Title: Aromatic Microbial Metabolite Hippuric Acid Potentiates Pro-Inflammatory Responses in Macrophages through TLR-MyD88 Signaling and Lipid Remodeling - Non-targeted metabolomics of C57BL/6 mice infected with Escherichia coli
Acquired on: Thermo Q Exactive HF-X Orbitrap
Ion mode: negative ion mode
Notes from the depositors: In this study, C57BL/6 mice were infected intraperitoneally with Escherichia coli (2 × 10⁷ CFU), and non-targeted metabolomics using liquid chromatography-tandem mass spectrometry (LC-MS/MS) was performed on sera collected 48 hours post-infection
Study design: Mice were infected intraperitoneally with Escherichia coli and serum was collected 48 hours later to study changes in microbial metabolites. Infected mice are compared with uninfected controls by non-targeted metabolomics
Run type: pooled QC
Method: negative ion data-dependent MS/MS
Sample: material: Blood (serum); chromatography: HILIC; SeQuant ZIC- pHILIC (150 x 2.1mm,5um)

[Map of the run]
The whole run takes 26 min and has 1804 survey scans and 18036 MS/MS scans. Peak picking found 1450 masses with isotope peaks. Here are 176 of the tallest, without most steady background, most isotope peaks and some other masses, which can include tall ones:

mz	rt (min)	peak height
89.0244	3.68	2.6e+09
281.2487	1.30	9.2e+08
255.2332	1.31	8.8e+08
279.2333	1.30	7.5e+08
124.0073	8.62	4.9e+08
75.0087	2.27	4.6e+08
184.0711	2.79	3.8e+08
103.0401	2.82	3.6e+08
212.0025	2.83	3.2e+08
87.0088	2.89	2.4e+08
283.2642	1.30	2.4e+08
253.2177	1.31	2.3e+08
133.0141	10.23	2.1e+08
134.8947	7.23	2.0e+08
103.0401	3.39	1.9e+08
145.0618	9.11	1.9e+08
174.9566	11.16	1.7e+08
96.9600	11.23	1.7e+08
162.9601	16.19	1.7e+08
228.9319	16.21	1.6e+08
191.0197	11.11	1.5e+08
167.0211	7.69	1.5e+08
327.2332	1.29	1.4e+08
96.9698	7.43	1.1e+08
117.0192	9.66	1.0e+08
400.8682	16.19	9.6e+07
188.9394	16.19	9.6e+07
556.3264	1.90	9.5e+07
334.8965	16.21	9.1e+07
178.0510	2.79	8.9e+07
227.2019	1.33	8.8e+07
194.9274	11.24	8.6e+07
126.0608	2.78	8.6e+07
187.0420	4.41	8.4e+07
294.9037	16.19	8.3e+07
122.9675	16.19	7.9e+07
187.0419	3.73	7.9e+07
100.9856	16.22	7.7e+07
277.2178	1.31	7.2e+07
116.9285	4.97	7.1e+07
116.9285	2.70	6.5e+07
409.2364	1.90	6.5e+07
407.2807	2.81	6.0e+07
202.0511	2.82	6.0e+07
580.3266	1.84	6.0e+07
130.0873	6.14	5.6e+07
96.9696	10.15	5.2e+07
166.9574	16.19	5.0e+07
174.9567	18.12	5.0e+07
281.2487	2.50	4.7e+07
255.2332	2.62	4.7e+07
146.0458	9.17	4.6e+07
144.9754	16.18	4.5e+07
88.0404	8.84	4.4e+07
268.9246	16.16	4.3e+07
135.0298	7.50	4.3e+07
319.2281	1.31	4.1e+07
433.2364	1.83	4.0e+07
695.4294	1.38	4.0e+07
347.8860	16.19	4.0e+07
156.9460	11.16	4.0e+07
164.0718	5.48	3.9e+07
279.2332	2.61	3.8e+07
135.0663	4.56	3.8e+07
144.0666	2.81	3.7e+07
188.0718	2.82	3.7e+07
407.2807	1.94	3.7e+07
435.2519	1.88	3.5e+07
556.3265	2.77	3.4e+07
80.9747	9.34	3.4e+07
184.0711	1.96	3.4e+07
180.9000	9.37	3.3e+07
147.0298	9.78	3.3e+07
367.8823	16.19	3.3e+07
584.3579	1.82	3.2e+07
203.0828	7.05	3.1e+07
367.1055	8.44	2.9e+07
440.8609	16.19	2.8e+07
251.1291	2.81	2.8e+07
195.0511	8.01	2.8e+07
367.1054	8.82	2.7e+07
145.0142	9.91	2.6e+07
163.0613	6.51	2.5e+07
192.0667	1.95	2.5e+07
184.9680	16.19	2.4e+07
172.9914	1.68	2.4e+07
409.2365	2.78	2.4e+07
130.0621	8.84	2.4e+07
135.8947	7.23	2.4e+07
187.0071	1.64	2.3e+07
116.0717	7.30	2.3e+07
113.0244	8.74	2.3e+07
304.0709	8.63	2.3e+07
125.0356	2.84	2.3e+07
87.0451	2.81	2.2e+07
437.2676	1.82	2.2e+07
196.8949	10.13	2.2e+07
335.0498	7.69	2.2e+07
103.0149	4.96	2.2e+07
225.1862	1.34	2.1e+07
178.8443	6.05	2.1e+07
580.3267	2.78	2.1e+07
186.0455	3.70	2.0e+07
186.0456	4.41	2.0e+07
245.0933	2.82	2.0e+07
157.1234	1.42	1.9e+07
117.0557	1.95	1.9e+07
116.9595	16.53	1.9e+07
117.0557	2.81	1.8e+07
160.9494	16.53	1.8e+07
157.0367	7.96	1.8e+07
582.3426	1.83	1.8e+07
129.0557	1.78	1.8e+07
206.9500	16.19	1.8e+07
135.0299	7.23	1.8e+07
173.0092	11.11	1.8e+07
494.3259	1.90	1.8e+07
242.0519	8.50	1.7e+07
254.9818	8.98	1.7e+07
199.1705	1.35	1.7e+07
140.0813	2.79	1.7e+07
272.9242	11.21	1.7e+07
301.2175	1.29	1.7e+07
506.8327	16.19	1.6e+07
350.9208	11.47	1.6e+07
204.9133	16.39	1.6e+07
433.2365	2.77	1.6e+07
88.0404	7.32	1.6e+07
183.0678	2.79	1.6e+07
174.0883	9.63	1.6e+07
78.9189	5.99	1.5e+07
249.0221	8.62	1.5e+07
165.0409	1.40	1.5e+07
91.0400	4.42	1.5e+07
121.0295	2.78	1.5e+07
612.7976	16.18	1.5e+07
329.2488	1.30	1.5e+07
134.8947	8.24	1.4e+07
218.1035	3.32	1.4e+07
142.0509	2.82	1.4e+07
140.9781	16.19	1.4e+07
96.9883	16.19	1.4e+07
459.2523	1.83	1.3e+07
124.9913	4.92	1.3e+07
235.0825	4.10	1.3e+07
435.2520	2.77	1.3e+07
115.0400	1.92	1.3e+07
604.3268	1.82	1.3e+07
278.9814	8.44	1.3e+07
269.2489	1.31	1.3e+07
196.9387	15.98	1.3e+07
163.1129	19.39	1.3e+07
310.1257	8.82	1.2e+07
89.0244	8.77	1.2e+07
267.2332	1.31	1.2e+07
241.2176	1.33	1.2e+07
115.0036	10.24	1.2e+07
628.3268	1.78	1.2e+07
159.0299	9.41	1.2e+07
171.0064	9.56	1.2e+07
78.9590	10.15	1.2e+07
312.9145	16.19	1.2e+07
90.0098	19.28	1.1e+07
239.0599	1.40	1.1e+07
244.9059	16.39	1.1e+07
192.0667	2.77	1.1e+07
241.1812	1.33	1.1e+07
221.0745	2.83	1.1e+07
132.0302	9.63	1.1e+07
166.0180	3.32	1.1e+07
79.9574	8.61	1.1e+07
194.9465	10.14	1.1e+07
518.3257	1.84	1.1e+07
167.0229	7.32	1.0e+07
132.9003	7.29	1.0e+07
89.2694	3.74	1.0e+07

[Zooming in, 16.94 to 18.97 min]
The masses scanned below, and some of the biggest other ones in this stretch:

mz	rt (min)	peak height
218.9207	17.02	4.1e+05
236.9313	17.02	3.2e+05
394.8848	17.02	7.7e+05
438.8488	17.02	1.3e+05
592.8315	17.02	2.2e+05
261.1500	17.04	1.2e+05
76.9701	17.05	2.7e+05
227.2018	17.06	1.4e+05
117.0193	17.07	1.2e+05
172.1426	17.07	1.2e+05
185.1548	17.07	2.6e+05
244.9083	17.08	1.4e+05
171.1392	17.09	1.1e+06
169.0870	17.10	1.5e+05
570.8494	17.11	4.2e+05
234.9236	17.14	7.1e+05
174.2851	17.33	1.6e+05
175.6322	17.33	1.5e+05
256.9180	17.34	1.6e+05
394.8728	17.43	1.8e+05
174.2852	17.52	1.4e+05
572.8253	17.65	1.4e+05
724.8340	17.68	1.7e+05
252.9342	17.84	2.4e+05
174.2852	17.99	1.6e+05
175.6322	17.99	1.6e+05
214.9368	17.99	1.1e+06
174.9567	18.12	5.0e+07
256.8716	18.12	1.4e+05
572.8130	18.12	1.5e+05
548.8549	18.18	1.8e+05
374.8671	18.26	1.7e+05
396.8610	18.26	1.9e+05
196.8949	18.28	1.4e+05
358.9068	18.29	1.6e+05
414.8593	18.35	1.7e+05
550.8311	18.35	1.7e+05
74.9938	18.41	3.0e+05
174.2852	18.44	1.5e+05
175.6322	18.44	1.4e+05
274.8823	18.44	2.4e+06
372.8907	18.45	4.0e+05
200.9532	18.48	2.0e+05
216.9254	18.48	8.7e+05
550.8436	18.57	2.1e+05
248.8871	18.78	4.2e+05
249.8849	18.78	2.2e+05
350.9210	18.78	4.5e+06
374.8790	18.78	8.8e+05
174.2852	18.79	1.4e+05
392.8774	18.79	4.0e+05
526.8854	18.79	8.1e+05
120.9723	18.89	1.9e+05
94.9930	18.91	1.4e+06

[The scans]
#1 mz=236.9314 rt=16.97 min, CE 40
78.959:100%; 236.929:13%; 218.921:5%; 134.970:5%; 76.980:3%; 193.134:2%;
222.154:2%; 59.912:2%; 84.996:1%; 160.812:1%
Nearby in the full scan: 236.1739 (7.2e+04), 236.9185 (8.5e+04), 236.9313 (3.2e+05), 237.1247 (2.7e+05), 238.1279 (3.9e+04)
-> Likely inorganic or metal-containing ion. Estimated probability 0.80. The spectrum may be mixed.

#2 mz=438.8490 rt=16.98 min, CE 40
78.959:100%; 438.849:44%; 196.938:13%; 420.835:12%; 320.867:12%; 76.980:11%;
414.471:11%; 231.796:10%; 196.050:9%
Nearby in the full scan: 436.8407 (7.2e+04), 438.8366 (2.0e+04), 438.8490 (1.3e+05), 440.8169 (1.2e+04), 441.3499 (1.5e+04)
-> Likely inorganic or metal-containing ion. Estimated probability 0.80.

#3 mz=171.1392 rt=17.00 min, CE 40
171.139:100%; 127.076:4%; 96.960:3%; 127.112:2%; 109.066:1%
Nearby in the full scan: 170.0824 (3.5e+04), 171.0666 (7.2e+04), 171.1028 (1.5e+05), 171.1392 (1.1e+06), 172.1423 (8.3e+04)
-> C10H19O2-; most likely C10H20O2 as [M-H]-. No structure assigned. Estimated probability 0.93.
Peaks: 171.139 C10H19O2- (precursor); 127.112 C8H15O-; 127.076 C7H11O2-; 109.066 C7H9O-

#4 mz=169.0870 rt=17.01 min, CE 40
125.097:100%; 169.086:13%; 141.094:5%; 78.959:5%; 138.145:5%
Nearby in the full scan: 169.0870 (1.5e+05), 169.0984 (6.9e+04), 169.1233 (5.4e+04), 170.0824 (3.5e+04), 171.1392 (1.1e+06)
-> C9H13O3-; most likely C9H14O3 as [M-H]-. No structure assigned. Estimated probability 0.92.
Peaks: 169.086 C9H13O3- (precursor); 125.097 C8H13O-

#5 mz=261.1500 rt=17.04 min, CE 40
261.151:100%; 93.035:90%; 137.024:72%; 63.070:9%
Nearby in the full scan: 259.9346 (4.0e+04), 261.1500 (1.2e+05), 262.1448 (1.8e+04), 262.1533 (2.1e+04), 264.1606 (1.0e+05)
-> [M-H]- of C16H22O3, probably Homosalate, CC1CC(OC(=O)c2ccccc2O)CC(C)(C)C1. Estimated probability 0.76. Likely class: Benzene and substituted derivatives.
Peaks: 261.151 C16H21O3- (precursor); 137.024 C7H5O3- (piece *OC(=O)c1ccccc1O); 93.035 C6H5O- (piece *c1ccccc1O)
Candidates for C16H22O3 [M-H]-, with the chance of each: 0.76 Homosalate, CC1CC(OC(=O)c2ccccc2O)CC(C)(C)C1; 0.24 other

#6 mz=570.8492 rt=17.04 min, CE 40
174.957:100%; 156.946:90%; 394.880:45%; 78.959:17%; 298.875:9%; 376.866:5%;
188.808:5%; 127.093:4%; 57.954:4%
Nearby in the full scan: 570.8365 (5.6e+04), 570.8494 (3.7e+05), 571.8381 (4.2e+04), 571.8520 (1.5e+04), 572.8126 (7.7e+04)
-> Likely inorganic or metal-containing ion. Estimated probability 0.80.

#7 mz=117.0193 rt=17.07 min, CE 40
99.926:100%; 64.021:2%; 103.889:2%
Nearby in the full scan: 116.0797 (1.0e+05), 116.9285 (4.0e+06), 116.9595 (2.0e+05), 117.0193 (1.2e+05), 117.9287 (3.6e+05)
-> The ion is C4H5O4-. The spectrum may be mixed.

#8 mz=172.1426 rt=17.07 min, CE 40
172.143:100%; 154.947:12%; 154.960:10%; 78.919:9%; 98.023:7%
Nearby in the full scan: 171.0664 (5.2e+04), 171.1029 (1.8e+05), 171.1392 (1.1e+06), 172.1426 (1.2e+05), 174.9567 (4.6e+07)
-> Ion formula probably C10H19O2-. The selected precursor is its M+1 isotope peak.

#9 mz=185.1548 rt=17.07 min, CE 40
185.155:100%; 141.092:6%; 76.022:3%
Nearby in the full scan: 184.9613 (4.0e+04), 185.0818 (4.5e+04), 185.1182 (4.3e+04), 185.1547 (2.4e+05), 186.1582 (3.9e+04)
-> Ion formula probably C11H21O2-. A better scan would help confirm this. Estimated probability 0.89.
Peaks: 185.155 C11H21O2- (precursor); 141.092 C8H13O2-

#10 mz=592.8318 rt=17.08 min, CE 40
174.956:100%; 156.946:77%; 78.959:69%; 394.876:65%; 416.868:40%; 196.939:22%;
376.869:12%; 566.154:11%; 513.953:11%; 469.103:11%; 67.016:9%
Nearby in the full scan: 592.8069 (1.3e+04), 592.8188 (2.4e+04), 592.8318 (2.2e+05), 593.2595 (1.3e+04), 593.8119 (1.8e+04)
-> Likely inorganic or metal-containing ion. Estimated probability 0.80.

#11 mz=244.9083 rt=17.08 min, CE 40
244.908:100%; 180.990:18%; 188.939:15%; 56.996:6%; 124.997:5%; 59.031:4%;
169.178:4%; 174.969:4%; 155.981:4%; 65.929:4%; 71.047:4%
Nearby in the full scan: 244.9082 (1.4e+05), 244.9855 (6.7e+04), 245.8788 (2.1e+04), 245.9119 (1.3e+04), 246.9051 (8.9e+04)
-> Ion formula probably C8Cl3N2O-.

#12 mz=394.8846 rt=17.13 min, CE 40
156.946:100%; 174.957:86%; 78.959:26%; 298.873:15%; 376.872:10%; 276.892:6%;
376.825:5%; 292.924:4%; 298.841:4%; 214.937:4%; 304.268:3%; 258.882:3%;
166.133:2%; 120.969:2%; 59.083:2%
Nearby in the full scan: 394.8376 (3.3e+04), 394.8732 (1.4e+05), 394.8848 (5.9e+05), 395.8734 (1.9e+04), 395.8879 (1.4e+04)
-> Likely inorganic or metal-containing ion. Estimated probability 0.80.

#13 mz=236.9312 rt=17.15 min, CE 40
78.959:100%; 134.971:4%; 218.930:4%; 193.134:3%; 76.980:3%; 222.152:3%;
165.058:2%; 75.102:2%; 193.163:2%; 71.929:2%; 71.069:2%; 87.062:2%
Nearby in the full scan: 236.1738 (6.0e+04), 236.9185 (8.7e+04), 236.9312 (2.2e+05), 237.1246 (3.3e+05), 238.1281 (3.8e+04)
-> Likely inorganic or metal-containing ion. Estimated probability 0.80. The spectrum may be mixed.

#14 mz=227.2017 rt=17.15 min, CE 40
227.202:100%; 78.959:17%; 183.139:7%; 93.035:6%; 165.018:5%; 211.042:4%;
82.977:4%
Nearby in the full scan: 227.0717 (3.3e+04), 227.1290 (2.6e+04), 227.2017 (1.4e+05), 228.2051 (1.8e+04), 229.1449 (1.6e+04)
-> The ion is C14H27O2-. A better scan would help confirm this.

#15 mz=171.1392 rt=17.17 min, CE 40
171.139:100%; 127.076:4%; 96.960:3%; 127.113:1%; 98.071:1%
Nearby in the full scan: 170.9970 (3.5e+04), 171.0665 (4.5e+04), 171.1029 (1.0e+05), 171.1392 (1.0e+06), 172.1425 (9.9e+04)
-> C10H19O2-; most likely C10H20O2 as [M-H]-. No structure assigned. Estimated probability 0.98.
Peaks: 171.139 C10H19O2- (precursor); 127.113 C8H15O-; 127.076 C7H11O2-

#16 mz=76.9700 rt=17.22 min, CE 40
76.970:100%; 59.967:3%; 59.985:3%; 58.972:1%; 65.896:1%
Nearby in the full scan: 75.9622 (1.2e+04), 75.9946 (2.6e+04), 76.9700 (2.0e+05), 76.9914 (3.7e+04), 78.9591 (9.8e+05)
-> Likely inorganic or metal-containing ion. Estimated probability 0.80.

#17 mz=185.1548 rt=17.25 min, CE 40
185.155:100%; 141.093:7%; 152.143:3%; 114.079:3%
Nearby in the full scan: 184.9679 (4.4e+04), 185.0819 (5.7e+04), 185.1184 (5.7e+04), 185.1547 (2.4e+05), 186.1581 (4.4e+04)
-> C11H21O2-; most likely C11H22O2 as [M-H]-. No structure assigned. Estimated probability 0.80.
Peaks: 185.155 C11H21O2- (precursor); 141.093 C8H13O2-

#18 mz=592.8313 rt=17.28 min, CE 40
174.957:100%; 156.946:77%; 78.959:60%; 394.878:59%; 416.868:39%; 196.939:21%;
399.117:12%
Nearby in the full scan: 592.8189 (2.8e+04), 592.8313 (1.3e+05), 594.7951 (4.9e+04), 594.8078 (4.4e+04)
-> Likely inorganic or metal-containing ion. Estimated probability 0.80.

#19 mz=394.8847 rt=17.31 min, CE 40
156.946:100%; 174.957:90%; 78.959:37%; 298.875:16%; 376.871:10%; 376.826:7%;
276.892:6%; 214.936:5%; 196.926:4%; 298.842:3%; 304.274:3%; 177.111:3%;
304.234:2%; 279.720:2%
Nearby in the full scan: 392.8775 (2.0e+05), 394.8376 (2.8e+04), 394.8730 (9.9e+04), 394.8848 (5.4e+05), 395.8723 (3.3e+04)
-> Likely inorganic or metal-containing ion. Estimated probability 0.80.

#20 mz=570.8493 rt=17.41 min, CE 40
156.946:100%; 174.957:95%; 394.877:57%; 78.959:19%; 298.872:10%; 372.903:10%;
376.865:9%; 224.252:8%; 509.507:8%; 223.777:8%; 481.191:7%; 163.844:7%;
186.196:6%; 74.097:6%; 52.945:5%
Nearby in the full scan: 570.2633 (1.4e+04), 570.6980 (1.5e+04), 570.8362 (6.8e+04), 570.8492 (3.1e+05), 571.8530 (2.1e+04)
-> Likely inorganic or metal-containing ion. Estimated probability 0.80.

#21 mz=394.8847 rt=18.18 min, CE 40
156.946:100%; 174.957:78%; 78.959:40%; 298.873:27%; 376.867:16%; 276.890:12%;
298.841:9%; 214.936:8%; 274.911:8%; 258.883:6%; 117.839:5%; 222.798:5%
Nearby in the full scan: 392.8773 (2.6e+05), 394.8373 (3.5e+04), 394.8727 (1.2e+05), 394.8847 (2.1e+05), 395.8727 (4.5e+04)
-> Likely inorganic or metal-containing ion. Estimated probability 0.80.

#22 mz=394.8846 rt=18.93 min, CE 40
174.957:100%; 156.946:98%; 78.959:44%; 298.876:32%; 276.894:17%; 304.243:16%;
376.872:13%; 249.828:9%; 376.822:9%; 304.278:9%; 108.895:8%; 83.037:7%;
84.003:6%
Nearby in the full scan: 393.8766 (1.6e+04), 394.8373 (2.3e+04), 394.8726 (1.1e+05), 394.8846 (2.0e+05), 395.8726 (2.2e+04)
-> Likely inorganic or metal-containing ion. Estimated probability 0.80.

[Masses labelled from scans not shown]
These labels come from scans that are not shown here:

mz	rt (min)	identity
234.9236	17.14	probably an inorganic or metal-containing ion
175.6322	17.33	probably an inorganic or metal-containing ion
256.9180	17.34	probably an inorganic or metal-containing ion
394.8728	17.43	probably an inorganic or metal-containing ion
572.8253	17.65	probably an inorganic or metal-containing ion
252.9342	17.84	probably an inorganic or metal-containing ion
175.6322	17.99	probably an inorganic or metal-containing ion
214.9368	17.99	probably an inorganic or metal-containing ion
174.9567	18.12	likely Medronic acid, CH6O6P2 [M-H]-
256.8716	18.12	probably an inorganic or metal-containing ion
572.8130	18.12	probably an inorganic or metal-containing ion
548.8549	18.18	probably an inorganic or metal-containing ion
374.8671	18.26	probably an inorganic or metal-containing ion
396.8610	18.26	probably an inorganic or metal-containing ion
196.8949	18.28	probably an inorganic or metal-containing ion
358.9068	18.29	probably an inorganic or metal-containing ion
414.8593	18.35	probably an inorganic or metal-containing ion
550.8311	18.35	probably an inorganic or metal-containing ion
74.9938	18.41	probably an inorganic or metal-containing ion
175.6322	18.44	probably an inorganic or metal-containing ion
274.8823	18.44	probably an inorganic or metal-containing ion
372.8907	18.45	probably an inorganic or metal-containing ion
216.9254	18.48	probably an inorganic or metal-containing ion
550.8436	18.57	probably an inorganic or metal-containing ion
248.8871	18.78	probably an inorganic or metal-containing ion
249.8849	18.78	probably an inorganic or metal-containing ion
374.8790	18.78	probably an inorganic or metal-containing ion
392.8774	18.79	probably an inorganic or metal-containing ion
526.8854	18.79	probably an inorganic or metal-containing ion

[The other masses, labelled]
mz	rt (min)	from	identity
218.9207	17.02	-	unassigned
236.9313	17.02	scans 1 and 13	probably an inorganic or metal-containing ion
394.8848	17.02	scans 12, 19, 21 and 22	probably an inorganic or metal-containing ion
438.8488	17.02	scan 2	probably an inorganic or metal-containing ion
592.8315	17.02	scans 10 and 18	probably an inorganic or metal-containing ion
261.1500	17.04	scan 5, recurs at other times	likely Homosalate, C16H22O3 [M-H]-, usually a lab contaminant (perhaps background, or a peak's tail)
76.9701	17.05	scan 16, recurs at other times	probably an inorganic or metal-containing ion (perhaps background, or a peak's tail)
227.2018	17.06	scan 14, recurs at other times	probably C14H27O2- (perhaps background, or a peak's tail)
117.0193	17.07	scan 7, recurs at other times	probably C4H5O4- (the spectrum may be mixed) (perhaps background, or a peak's tail)
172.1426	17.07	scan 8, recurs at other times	perhaps an isotope peak of C10H19O2- (perhaps background, or a peak's tail)
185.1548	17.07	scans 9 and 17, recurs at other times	probably C11H22O2 [M-H]- (perhaps background, or a peak's tail)
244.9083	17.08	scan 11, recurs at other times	tentatively C8Cl3N2O- (perhaps background, or a peak's tail)
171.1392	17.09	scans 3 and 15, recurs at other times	probably C10H20O2 [M-H]- (perhaps background, or a peak's tail)
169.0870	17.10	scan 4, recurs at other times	probably C9H14O3 [M-H]- (perhaps background, or a peak's tail)
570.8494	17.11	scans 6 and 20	probably an inorganic or metal-containing ion
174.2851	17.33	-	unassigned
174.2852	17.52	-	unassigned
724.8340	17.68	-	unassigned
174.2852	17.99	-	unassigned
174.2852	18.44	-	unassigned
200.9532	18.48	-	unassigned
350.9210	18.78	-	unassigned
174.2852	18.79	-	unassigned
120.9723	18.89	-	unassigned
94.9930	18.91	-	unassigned